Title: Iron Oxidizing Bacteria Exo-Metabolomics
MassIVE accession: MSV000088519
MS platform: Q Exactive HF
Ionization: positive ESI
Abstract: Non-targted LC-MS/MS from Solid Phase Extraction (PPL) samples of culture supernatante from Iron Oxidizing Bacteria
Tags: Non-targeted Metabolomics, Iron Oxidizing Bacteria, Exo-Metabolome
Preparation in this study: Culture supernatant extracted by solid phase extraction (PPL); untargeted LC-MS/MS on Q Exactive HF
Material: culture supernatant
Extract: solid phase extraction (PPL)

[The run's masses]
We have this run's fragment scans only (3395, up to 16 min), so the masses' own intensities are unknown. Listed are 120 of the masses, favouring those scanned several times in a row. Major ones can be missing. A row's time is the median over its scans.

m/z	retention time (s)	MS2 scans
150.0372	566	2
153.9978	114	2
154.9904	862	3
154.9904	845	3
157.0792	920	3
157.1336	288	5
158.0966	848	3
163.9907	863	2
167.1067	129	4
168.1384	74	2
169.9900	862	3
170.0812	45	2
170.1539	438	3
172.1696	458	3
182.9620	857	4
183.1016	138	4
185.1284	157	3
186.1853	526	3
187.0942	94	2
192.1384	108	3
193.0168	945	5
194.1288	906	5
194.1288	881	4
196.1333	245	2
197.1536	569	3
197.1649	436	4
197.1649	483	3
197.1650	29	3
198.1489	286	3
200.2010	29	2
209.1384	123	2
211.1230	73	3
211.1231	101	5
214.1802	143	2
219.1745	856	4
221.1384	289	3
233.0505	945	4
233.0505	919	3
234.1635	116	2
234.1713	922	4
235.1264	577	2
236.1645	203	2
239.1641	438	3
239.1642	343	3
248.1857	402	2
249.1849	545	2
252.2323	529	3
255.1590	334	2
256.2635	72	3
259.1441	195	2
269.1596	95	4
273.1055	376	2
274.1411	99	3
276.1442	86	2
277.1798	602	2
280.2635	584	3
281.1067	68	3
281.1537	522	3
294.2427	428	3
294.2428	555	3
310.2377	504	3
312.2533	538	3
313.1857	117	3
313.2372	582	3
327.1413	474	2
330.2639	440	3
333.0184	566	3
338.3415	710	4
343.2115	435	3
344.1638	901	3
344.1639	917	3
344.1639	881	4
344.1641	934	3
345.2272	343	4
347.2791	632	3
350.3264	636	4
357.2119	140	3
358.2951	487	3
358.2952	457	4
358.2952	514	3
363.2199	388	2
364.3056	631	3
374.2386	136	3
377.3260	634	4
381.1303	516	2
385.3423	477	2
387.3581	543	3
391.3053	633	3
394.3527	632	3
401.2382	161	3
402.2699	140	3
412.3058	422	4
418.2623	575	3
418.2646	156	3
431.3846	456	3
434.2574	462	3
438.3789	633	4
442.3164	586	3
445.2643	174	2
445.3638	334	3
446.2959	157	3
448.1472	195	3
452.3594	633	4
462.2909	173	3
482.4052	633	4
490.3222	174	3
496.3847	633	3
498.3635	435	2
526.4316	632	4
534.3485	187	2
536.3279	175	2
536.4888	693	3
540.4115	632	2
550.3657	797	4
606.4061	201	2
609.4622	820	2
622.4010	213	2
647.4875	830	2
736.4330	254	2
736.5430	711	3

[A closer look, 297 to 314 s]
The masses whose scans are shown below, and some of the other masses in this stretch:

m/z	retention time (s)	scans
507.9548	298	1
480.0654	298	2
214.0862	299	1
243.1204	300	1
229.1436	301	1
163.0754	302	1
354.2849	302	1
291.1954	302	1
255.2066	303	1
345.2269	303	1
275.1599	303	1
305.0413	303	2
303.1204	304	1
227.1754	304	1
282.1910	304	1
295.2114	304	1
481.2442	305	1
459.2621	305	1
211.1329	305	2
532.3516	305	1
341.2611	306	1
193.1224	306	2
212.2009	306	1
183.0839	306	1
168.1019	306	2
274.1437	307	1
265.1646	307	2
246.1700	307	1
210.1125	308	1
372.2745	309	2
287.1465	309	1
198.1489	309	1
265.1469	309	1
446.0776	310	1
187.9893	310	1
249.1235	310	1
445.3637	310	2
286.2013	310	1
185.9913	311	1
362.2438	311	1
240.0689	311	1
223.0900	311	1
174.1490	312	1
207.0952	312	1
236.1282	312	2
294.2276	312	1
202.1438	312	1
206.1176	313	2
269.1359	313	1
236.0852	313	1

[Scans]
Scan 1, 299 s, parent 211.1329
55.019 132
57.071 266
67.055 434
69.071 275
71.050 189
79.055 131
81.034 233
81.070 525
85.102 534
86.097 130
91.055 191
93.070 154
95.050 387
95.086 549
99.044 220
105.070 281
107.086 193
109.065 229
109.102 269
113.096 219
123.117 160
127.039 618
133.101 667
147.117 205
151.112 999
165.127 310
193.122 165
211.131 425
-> Losses from the precursor: H2O to 193.122, CH2O2 to 165.127, C2H4O2 to 151.112, CH2O2 + H2O to 147.117. By mass alone: 165.127 C11H17O+, 151.112 C10H15O+, 147.117 C11H15+, 133.101 C10H13+, 127.039 C6H7O3+, 123.117 C9H15+, 113.096 C7H13O+, 109.102 C8H13+, 109.065 C7H9O+, 107.086 C8H11+, 105.070 C8H9+, 99.044 C5H7O2+, 95.086 C7H11+, 95.050 C6H7O+, 93.070 C7H9+, 91.055 C7H7+, 86.097 C5H12N+, 85.102 C6H13+, 81.070 C6H9+, 81.034 C5H5O+, 79.055 C6H7+, 71.050 C4H7O+, 69.071 C5H9+, 67.055 C5H7+. Possible markers: 91.055 (benzyl or tropylium). Formula: undetermined. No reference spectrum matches.

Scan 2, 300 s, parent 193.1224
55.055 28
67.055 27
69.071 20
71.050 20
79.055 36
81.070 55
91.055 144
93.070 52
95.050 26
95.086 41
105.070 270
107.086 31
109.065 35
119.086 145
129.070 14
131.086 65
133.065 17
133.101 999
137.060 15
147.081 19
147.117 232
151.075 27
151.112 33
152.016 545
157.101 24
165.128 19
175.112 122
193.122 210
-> [M+H-H2O]+ of C12H18O3, probably Jasmonic acid, CCC=CCC1C(=O)CCC1CC(=O)O.
Peak formulas, by exact mass:
- 193.122 = C12H17O2+ precursor
- 175.112 = C12H15O+ (H2O lost)
- 147.117 = C11H15+ (CH2O2 lost)
- 133.101 = C10H13+ (C2H4O2 lost)
- 131.086 = C10H11+ (C2H6O2 lost)
- 119.086 = C9H11+ (C3H6O2 lost)
- 105.070 = C8H9+ (C4H8O2 lost)
- 95.086 = C7H11+ (C5H6O2 lost)
- 93.070 = C7H9+
- 91.055 = C7H7+
- 81.070 = C6H9+
Candidates for C12H18O3 [M+H-H2O]+, with the chance of each:
- 74% Jasmonic acid, CCC=CCC1C(=O)CCC1CC(=O)O
- 26% something else

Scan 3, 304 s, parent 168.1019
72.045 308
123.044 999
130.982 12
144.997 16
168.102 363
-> Composition C9H14NO2+; not identified further.
Peak formulas, by exact mass:
- 168.102 = C9H14NO2+ precursor
- 123.044 = C7H7O2+ (C2H7N lost)
- 72.045 = C3H6NO+ (C6H8O lost)

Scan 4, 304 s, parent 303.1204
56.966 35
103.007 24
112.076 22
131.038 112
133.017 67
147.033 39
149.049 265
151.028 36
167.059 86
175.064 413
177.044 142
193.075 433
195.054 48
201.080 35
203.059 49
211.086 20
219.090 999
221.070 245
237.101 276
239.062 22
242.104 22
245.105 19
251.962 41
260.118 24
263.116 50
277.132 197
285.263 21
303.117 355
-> Composition C12H24KO6+; not identified further. Another ion of the same compound would help confirm this. Some main peaks are unassigned, so the spectrum may be mixed.

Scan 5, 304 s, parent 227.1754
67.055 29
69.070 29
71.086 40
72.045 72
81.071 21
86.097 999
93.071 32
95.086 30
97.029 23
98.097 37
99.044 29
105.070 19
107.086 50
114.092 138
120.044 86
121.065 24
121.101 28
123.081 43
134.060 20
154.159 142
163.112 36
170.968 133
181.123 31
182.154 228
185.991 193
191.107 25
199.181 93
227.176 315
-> Tentatively Cyclo(L-leucyl-leucyl), CC(C)CC1NC(=O)C(CC(C)C)NC1=O or a related isomer (C12H22N2O2, [M+H]+).
Peak formulas, by exact mass:
- 227.176 = C12H23N2O2+ precursor
- 199.181 = C11H23N2O+ (CO lost)
- 182.154 = C11H20NO+ (CH3NO lost)
- 154.159 = C10H20N+ (C2H3NO2 lost)
- 123.081 = C8H11O+
- 120.044 = C7H6NO+
- 114.092 = C6H12NO+
- 107.086 = C8H11+
- 86.097 = C5H12N+
- 72.045 = C3H6NO+
- 71.086 = C5H11+
Candidates for C12H22N2O2 [M+H]+, with the chance of each:
- 30% Cyclo(L-leucyl-leucyl), CC(C)CC1NC(=O)C(CC(C)C)NC1=O
- 4% Cyclo-(Leu-Ile), CCC(C)C1N=C(O)C(CC(C)C)N=C1O
- 66% something else

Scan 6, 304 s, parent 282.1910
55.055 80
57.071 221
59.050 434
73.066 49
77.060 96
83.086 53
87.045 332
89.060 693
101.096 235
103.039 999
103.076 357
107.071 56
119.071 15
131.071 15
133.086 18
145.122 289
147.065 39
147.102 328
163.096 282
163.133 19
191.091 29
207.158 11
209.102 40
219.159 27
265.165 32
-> [M+NH4]+ of C12H24O6; best candidate, uncertain: 2-[2-[2-(2-butoxyethoxy)ethoxy]ethoxy]acetic acid, CCCCOCCOCCOCCOCC(=O)O.
Peak formulas, by exact mass:
- 163.096 = C7H15O4+
- 147.102 = C7H15O3+
- 145.122 = C8H17O2+
- 107.071 = C4H11O3+
- 103.076 = C5H11O2+
- 103.039 = C4H7O3+
- 101.096 = C6H13O+
- 89.060 = C4H9O2+
- 87.045 = C4H7O2+
- 83.086 = C6H11+
- 77.060 = C3H9O2+
- 73.066 = C4H9O+
- 59.050 = C3H7O+
- 57.071 = C4H9+
- 55.055 = C4H7+
Candidates for C12H24O6 [M+NH4]+, with the chance of each:
- 50% 2-[2-[2-(2-butoxyethoxy)ethoxy]ethoxy]acetic acid, CCCCOCCOCCOCCOCC(=O)O
- 50% something else

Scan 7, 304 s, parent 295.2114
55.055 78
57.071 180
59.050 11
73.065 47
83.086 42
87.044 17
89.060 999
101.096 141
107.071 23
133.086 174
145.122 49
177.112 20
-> [M+H]+ of C14H30O6; best candidate, uncertain: 2-[2-[2-[2-(2-butoxyethoxy)ethoxy]ethoxy]ethoxy]ethanol, CCCCOCCOCCOCCOCCOCCO.
Peak formulas, by exact mass:
- 145.122 = C8H17O2+
- 133.086 = C6H13O3+
- 101.096 = C6H13O+
- 89.060 = C4H9O2+
- 83.086 = C6H11+
- 73.065 = C4H9O+
- 57.071 = C4H9+
- 55.055 = C4H7+
Candidates for C14H30O6 [M+H]+, with the chance of each:
- 68% 2-[2-[2-[2-(2-butoxyethoxy)ethoxy]ethoxy]ethoxy]ethanol, CCCCOCCOCCOCCOCCOCCO
- 32% something else

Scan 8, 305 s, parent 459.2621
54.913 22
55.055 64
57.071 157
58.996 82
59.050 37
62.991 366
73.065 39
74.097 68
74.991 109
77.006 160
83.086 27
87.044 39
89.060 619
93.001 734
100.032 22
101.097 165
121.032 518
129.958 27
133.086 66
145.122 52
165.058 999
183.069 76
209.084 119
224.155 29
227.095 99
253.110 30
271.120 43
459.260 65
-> By mass alone: 133.086 C6H13O3+, 101.097 C6H13O+, 89.060 C4H9O2+, 74.097 C4H12N+, 55.055 C4H7+. Possible markers: 89.060 (polyethylene glycol unit). Formula: undetermined. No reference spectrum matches.

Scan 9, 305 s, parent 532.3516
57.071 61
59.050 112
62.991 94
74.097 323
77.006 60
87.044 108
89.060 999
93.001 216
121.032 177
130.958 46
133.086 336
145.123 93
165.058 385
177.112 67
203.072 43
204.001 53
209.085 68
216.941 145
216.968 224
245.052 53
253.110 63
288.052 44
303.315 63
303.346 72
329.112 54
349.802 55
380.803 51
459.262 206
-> Tentative composition C24H54NO9S+. This spectrum alone may not be enough to confirm it.
Peak formulas, by exact mass:
- 209.085 = C8H17O4S+
- 177.112 = C8H17O4+
- 165.058 = C6H13O3S+
- 145.123 = C8H17O2+
- 133.086 = C6H13O3+
- 121.032 = C4H9O2S+
- 93.001 = C2H5O2S+
- 89.060 = C4H9O2+
- 87.044 = C4H7O2+
- 77.006 = C2H5OS+
- 62.991 = CH3OS+
- 59.050 = C3H7O+
- 57.071 = C4H9+

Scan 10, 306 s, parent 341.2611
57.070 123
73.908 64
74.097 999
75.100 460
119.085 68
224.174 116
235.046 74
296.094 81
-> By mass alone: 74.097 C4H12N+, 57.070 C4H9+. Formula: undetermined. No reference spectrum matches.

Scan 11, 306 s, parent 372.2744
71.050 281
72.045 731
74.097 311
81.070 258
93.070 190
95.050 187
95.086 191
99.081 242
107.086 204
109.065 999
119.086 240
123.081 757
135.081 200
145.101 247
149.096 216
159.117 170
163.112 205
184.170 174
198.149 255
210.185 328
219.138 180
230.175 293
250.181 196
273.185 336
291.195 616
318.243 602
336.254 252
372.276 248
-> Composition C20H38NO5+; not identified further.
Peak formulas, by exact mass:
- 372.276 = C20H38NO5+ precursor
- 336.254 = C20H34NO3+ (2 H2O lost)
- 318.243 = C20H32NO2+ (3 H2O lost)
- 291.195 = C18H27O3+
- 273.185 = C18H25O2+
- 230.175 = C12H24NO3+
- 210.185 = C13H24NO+
- 198.149 = C11H20NO2+
- 184.170 = C11H22NO+
- 163.112 = C11H15O+
- 159.117 = C12H15+
- 149.096 = C10H13O+
- 145.101 = C11H13+
- 135.081 = C9H11O+
- 123.081 = C8H11O+
- 119.086 = C9H11+
- 109.065 = C7H9O+
- 107.086 = C8H11+
- 99.081 = C6H11O+
- 95.086 = C7H11+
- 95.050 = C6H7O+
- 93.070 = C7H9+
- 81.070 = C6H9+
- 74.097 = C4H12N+
- 72.045 = C3H6NO+
- 71.050 = C4H7O+

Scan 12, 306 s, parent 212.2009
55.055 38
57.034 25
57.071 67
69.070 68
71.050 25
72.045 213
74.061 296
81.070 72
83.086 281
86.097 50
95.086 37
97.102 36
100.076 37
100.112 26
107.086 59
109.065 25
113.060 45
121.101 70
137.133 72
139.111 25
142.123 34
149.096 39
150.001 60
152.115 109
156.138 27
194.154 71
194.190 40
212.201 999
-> Ion C13H26NO+, likely [M+H]+ of C13H25NO; structure open.
Peak formulas, by exact mass:
- 212.201 = C13H26NO+ precursor
- 156.138 = C9H18NO+ (C4H8 lost)
- 142.123 = C8H16NO+ (C5H10 lost)
- 139.111 = C9H15O+ (C4H11N lost)
- 137.133 = C10H17+ (C3H9NO lost)
- 109.065 = C7H9O+
- 107.086 = C8H11+
- 100.112 = C6H14N+
- 100.076 = C5H10NO+
- 97.102 = C7H13+
- 95.086 = C7H11+
- 86.097 = C5H12N+
- 83.086 = C6H11+
- 81.070 = C6H9+
- 74.061 = C3H8NO+
- 72.045 = C3H6NO+
- 71.050 = C4H7O+
- 69.070 = C5H9+
- 57.071 = C4H9+
- 57.034 = C3H5O+
- 55.055 = C4H7+

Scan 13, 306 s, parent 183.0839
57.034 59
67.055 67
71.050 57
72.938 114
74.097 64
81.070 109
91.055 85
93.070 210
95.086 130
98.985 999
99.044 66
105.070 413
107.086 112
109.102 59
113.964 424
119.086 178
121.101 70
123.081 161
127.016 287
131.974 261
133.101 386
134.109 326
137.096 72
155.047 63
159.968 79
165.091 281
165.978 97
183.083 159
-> Tentative composition C10H15OS+. Some main peaks are unassigned, so the spectrum may be mixed.

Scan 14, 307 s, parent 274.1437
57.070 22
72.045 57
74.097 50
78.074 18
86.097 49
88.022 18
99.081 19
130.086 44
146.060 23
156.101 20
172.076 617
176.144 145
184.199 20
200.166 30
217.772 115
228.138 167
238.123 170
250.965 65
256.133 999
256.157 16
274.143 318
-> Ion C16H20NO3+, likely [M+H]+ of C16H19NO3; structure open.
Peak formulas, by exact mass:
- 274.143 = C16H20NO3+ precursor
- 256.133 = C16H18NO2+ (H2O lost)
- 238.123 = C16H16NO+ (2 H2O lost)
- 228.138 = C15H18NO+ (CH2O2 lost)
- 176.144 = C12H18N+ (C4H2O3 lost)
- 172.076 = C11H10NO+
- 130.086 = C6H12NO2+
- 86.097 = C5H12N+
- 74.097 = C4H12N+
- 72.045 = C3H6NO+

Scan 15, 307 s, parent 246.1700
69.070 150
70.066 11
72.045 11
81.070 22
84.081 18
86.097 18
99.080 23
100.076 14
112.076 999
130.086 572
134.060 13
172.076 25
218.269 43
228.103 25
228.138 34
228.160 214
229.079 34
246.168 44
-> Composition C12H24NO4+; not identified further.
Peak formulas, by exact mass:
- 228.160 = C12H22NO3+ (H2O lost)
- 130.086 = C6H12NO2+
- 112.076 = C6H10NO+
- 69.070 = C5H9+

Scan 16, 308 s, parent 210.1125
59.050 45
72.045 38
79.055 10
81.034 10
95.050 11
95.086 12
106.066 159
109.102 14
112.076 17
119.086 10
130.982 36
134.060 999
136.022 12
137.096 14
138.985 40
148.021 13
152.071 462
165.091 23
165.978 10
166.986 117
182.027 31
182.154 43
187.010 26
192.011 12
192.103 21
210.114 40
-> Ion C11H16NO3+, likely [M+H]+ of C11H15NO3; structure open.
Peak formulas, by exact mass:
- 210.114 = C11H16NO3+ precursor
- 152.071 = C8H10NO2+ (C3H6O lost)
- 134.060 = C8H8NO+ (C3H8O2 lost)
- 106.066 = C7H8N+
- 59.050 = C3H7O+

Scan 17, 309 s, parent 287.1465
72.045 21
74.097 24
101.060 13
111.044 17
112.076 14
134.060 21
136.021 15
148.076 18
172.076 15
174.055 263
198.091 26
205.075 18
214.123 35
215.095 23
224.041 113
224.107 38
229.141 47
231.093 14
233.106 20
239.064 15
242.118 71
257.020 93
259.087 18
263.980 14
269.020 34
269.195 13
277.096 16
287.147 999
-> Tentative composition C12H24NaO6+. Another ion of the same compound would help confirm this.

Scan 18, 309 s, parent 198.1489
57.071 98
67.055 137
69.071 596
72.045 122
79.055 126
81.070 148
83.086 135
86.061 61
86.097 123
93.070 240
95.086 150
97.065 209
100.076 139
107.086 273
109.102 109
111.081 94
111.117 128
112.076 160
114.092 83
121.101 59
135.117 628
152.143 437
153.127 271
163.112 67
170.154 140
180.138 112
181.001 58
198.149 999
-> Composition C11H20NO2+; not identified further.
Peak formulas, by exact mass:
- 198.149 = C11H20NO2+ precursor
- 180.138 = C11H18NO+ (H2O lost)
- 170.154 = C10H20NO+ (CO lost)
- 163.112 = C11H15O+ (H2O + NH3 lost)
- 153.127 = C10H17O+ (CH3NO lost)
- 152.143 = C10H18N+ (CH2O2 lost)
- 135.117 = C10H15+ (CH5NO2 lost)
- 121.101 = C9H13+ (C2H7NO2 lost)
- 114.092 = C6H12NO+ (C5H8O lost)
- 112.076 = C6H10NO+ (C5H10O lost)
- 111.117 = C8H15+ (C3H5NO2 lost)
- 111.081 = C7H11O+ (C4H9NO lost)
- 109.102 = C8H13+ (C3H7NO2 lost)
- 107.086 = C8H11+ (C3H9NO2 lost)
- 100.076 = C5H10NO+ (C6H10O lost)
- 97.065 = C6H9O+
- 95.086 = C7H11+
- 93.070 = C7H9+
- 86.097 = C5H12N+
- 86.061 = C4H8NO+
- 83.086 = C6H11+
- 81.070 = C6H9+
- 79.055 = C6H7+
- 72.045 = C3H6NO+
- 69.071 = C5H9+
- 67.055 = C5H7+
- 57.071 = C4H9+

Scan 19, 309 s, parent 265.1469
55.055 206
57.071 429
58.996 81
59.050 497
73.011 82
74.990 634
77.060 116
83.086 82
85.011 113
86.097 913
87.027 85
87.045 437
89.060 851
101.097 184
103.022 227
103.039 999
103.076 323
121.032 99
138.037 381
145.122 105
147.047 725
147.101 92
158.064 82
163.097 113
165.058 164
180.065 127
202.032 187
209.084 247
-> Losses from the precursor: C4H8 to 209.084. By mass alone: 163.097 C7H15O4+, 145.122 C8H17O2+, 103.076 C5H11O2+, 103.039 C4H7O3+, 101.097 C6H13O+, 89.060 C4H9O2+, 87.045 C4H7O2+, 86.097 C5H12N+, 83.086 C6H11+, 77.060 C3H9O2+, 59.050 C3H7O+, 57.071 C4H9+. Possible markers: 89.060 (polyethylene glycol unit), 86.097 (leucine or isoleucine immonium). Formula: undetermined. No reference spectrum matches.

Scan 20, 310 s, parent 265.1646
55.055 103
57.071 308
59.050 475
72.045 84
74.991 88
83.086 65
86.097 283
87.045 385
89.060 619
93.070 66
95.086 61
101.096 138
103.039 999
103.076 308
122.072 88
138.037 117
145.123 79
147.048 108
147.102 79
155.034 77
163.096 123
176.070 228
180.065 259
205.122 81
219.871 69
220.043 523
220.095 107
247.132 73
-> Comes out with scan 6, and together they fit one molecule, C12H24O6, as [M+NH4]+ there and [M+H]+ here. From this scan alone: By mass alone: 147.102 C7H15O3+, 145.123 C8H17O2+, 122.072 C6H8N3+, 103.076 C5H11O2+, 103.039 C4H7O3+, 101.096 C6H13O+, 89.060 C4H9O2+, 87.045 C4H7O2+, 86.097 C5H12N+, 83.086 C6H11+, 72.045 C3H6NO+. Possible markers: 89.060 (polyethylene glycol unit), 86.097 (leucine or isoleucine immonium). Formula: undetermined. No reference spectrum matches.

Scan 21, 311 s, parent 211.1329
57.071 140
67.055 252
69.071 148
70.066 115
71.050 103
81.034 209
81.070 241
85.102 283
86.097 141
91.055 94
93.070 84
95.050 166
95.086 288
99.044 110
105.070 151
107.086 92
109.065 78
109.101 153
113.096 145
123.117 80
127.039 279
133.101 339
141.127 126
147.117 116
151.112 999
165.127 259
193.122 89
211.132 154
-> Losses from the precursor: CH2O2 to 165.127, C2H4O2 to 151.112, CH2O2 + H2O to 147.117. By mass alone: 165.127 C11H17O+, 151.112 C10H15O+, 141.127 C9H17O+, 133.101 C10H13+, 127.039 C6H7O3+, 123.117 C9H15+, 113.096 C7H13O+, 109.101 C8H13+, 109.065 C7H9O+, 107.086 C8H11+, 105.070 C8H9+, 99.044 C5H7O2+, 95.086 C7H11+, 95.050 C6H7O+, 93.070 C7H9+, 91.055 C7H7+, 86.097 C5H12N+, 85.102 C6H13+, 81.070 C6H9+, 81.034 C5H5O+, 71.050 C4H7O+, 69.071 C5H9+, 67.055 C5H7+. Formula: undetermined. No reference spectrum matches.

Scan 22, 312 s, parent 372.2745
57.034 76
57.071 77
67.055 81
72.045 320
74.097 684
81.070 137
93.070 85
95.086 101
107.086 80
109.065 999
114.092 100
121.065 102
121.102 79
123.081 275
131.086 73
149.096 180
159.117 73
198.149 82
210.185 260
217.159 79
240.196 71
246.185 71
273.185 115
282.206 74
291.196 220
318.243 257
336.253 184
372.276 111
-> Ion C20H38NO5+, likely [M+H]+ of C20H37NO5; structure open.
Peak formulas, by exact mass:
- 372.276 = C20H38NO5+ precursor
- 291.196 = C18H27O3+
- 273.185 = C18H25O2+
- 240.196 = C14H26NO2+
- 210.185 = C13H24NO+
- 198.149 = C11H20NO2+
- 159.117 = C12H15+
- 149.096 = C10H13O+
- 131.086 = C10H11+
- 123.081 = C8H11O+
- 121.102 = C9H13+
- 121.065 = C8H9O+
- 114.092 = C6H12NO+
- 109.065 = C7H9O+
- 107.086 = C8H11+
- 95.086 = C7H11+
- 93.070 = C7H9+
- 81.070 = C6H9+
- 74.097 = C4H12N+
- 72.045 = C3H6NO+
- 67.055 = C5H7+
- 57.071 = C4H9+
- 57.034 = C3H5O+

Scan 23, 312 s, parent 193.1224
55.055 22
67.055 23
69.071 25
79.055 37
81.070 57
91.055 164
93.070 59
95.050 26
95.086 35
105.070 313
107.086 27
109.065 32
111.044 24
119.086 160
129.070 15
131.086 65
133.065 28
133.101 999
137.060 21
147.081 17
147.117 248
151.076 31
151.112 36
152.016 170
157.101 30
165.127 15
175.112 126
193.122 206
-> Composition C12H17O2+; not identified further.
Peak formulas, by exact mass:
- 193.122 = C12H17O2+ precursor
- 175.112 = C12H15O+ (H2O lost)
- 147.117 = C11H15+ (CH2O2 lost)
- 133.101 = C10H13+ (C2H4O2 lost)
- 131.086 = C10H11+ (C2H6O2 lost)
- 119.086 = C9H11+ (C3H6O2 lost)
- 105.070 = C8H9+ (C4H8O2 lost)
- 93.070 = C7H9+
- 91.055 = C7H7+
- 81.070 = C6H9+

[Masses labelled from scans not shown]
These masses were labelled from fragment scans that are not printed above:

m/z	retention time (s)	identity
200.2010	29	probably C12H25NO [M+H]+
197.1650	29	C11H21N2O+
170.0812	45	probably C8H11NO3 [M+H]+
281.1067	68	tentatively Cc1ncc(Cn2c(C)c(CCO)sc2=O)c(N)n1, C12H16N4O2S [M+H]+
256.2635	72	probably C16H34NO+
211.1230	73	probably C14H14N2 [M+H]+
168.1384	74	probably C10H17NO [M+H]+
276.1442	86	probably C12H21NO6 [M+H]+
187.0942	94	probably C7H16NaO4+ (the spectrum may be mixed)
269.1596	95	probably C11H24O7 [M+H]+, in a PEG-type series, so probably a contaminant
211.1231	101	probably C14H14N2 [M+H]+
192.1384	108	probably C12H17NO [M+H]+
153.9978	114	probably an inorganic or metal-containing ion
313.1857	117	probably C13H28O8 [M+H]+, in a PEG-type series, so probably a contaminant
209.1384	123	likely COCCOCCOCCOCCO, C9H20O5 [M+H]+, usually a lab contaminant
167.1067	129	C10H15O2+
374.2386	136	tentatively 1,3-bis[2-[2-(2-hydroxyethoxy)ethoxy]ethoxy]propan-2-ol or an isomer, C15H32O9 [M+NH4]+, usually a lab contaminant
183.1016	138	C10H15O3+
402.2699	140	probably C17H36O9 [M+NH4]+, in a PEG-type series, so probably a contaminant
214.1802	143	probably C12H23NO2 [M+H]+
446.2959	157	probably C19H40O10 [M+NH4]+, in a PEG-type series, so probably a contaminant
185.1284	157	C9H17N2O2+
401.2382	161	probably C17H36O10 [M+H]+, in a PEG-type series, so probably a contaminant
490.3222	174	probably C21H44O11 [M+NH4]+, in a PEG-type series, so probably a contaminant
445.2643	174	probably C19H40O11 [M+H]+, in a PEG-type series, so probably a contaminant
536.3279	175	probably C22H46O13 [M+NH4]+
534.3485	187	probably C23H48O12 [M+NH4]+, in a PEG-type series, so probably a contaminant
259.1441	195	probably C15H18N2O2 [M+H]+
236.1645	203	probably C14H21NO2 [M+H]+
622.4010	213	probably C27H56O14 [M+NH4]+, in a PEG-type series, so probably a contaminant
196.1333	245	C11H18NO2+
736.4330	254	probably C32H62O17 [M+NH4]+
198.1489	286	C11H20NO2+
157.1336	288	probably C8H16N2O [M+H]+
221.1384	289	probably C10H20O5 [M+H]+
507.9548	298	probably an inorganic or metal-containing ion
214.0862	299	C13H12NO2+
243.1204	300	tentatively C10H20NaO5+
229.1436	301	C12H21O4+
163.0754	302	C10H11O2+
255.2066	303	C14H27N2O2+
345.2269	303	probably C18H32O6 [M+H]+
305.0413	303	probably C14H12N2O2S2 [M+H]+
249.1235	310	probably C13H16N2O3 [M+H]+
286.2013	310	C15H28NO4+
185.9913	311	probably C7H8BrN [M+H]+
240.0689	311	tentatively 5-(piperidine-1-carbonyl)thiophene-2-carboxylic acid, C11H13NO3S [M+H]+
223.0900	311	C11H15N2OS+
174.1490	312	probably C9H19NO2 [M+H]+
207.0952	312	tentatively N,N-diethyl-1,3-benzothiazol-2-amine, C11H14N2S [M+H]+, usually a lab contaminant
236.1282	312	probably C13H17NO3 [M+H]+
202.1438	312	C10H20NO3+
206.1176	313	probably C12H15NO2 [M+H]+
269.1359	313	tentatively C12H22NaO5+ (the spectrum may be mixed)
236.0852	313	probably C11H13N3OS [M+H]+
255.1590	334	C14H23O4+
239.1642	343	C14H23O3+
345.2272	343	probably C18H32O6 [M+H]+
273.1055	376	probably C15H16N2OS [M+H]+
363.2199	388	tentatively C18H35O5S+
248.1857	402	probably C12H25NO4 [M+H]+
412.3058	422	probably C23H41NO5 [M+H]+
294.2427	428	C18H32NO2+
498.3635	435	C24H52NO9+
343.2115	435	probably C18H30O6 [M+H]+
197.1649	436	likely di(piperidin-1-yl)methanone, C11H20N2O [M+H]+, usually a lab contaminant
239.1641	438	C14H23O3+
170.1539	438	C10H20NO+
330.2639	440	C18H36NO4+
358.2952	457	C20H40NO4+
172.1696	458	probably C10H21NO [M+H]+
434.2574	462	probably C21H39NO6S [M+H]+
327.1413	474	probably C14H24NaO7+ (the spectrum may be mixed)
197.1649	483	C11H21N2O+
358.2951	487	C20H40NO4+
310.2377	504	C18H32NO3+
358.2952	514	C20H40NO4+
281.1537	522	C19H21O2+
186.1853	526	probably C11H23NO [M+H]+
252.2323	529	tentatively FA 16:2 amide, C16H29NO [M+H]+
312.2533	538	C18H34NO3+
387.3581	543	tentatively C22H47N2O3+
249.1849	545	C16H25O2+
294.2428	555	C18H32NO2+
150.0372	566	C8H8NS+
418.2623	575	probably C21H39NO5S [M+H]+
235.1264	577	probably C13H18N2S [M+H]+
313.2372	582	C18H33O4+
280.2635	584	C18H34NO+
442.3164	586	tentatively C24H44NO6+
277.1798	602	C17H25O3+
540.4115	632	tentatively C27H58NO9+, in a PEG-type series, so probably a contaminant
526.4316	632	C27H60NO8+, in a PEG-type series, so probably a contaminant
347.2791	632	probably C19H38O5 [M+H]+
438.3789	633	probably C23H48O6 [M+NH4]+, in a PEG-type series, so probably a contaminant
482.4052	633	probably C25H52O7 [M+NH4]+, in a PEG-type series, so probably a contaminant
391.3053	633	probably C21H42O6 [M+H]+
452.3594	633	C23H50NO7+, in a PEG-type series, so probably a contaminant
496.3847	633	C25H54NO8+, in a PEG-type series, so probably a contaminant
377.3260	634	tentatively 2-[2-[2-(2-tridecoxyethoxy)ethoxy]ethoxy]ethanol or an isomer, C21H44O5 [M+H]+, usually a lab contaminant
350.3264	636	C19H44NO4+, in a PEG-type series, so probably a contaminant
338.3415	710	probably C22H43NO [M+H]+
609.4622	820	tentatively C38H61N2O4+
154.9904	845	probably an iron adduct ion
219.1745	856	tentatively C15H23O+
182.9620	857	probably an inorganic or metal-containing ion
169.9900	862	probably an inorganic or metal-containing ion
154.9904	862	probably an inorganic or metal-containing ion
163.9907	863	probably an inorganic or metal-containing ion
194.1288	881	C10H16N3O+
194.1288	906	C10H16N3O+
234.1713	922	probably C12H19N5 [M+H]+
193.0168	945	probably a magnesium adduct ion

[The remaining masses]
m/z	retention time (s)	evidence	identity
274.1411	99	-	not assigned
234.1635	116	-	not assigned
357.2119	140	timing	probably [M+H]+ of the molecule that gives 374.2386 (C15H32O9), usually a lab contaminant
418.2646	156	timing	probably [M+NH4]+ of the molecule that gives 401.2382 (C17H36O10), in a PEG-type series, so probably a contaminant
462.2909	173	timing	probably [M+NH4]+ of the molecule that gives 445.2643 (C19H40O11), in a PEG-type series, so probably a contaminant
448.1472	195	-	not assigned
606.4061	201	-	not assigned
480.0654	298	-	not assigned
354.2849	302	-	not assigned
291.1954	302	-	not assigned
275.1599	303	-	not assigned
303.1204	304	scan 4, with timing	probably [M+K]+ of the molecule that gives 282.1910 (C12H24O6), usually a lab contaminant
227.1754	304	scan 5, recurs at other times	tentatively Cyclo(L-leucyl-leucyl) or an isomer, C12H22N2O2 [M+H]+ (perhaps background, or a peak's tail)
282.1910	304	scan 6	tentatively 2-[2-[2-(2-butoxyethoxy)ethoxy]ethoxy]acetic acid, C12H24O6 [M+NH4]+, usually a lab contaminant
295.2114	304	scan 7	tentatively 2-[2-[2-[2-(2-butoxyethoxy)ethoxy]ethoxy]ethoxy]ethanol, C14H30O6 [M+H]+, usually a lab contaminant
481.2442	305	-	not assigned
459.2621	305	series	probably a PEG-type polymer or detergent, in a series with steps of C2H4O
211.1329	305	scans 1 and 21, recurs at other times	not assigned (perhaps background, or a peak's tail)
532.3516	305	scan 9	tentatively C24H54NO9S+
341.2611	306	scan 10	not assigned
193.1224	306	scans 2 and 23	likely Jasmonic acid, C12H18O3 [M+H-H2O]+
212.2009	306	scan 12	probably C13H25NO [M+H]+
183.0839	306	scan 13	tentatively C10H15OS+ (the spectrum may be mixed)
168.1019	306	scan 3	C9H14NO2+
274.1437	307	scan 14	probably C16H19NO3 [M+H]+
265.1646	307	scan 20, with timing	probably [M+H]+ of the molecule that gives 282.1910 (C12H24O6), usually a lab contaminant
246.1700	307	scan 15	C12H24NO4+
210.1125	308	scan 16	probably C11H15NO3 [M+H]+
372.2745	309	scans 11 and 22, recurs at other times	probably C20H37NO5 [M+H]+ (perhaps background, or a peak's tail)
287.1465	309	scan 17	tentatively C12H24NaO6+
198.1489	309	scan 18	C11H20NO2+
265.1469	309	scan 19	not assigned
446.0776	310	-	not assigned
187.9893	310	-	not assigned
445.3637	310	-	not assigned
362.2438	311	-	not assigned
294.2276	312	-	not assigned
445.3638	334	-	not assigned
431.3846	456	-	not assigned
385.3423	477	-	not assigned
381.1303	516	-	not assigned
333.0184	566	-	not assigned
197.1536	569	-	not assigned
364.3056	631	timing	probably [M+NH4]+ of the molecule that gives 347.2791 (C19H38O5)
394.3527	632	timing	probably [M+NH4]+ of the molecule that gives 377.3260 (C21H44O5), usually a lab contaminant
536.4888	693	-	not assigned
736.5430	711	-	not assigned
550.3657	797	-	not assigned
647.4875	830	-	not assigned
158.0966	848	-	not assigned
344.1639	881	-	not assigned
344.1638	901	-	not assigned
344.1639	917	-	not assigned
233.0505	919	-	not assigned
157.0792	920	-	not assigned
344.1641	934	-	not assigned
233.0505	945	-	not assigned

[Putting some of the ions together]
- At 136 s, 2 masses probably come from one molecule, tentatively 1,3-bis[2-[2-(2-hydroxyethoxy)ethoxy]ethoxy]propan-2-ol or an isomer (C15H32O9), usually a lab contaminant: 374.2386 [M+NH4]+ and 357.2119 [M+H]+.
- At 161 s, 2 masses probably come from one molecule, C17H36O10, in a PEG-type series, so probably a contaminant: 401.2382 [M+H]+ and 418.2646 [M+NH4]+.
- At 174 s, 2 masses probably come from one molecule, C19H40O11, in a PEG-type series, so probably a contaminant: 445.2643 [M+H]+ and 462.2909 [M+NH4]+.
- At 304 s, 3 masses probably come from one molecule, tentatively 2-[2-[2-(2-butoxyethoxy)ethoxy]ethoxy]acetic acid (C12H24O6), usually a lab contaminant: 282.1910 [M+NH4]+, 265.1646 [M+H]+ and 303.1204 [M+K]+.
- At 632 s, 2 masses probably come from one molecule, C19H38O5: 347.2791 [M+H]+ and 364.3056 [M+NH4]+.
- At 634 s, 2 masses probably come from one molecule, tentatively 2-[2-[2-(2-tridecoxyethoxy)ethoxy]ethoxy]ethanol or an isomer (C21H44O5), usually a lab contaminant: 377.3260 [M+H]+ and 394.3527 [M+NH4]+.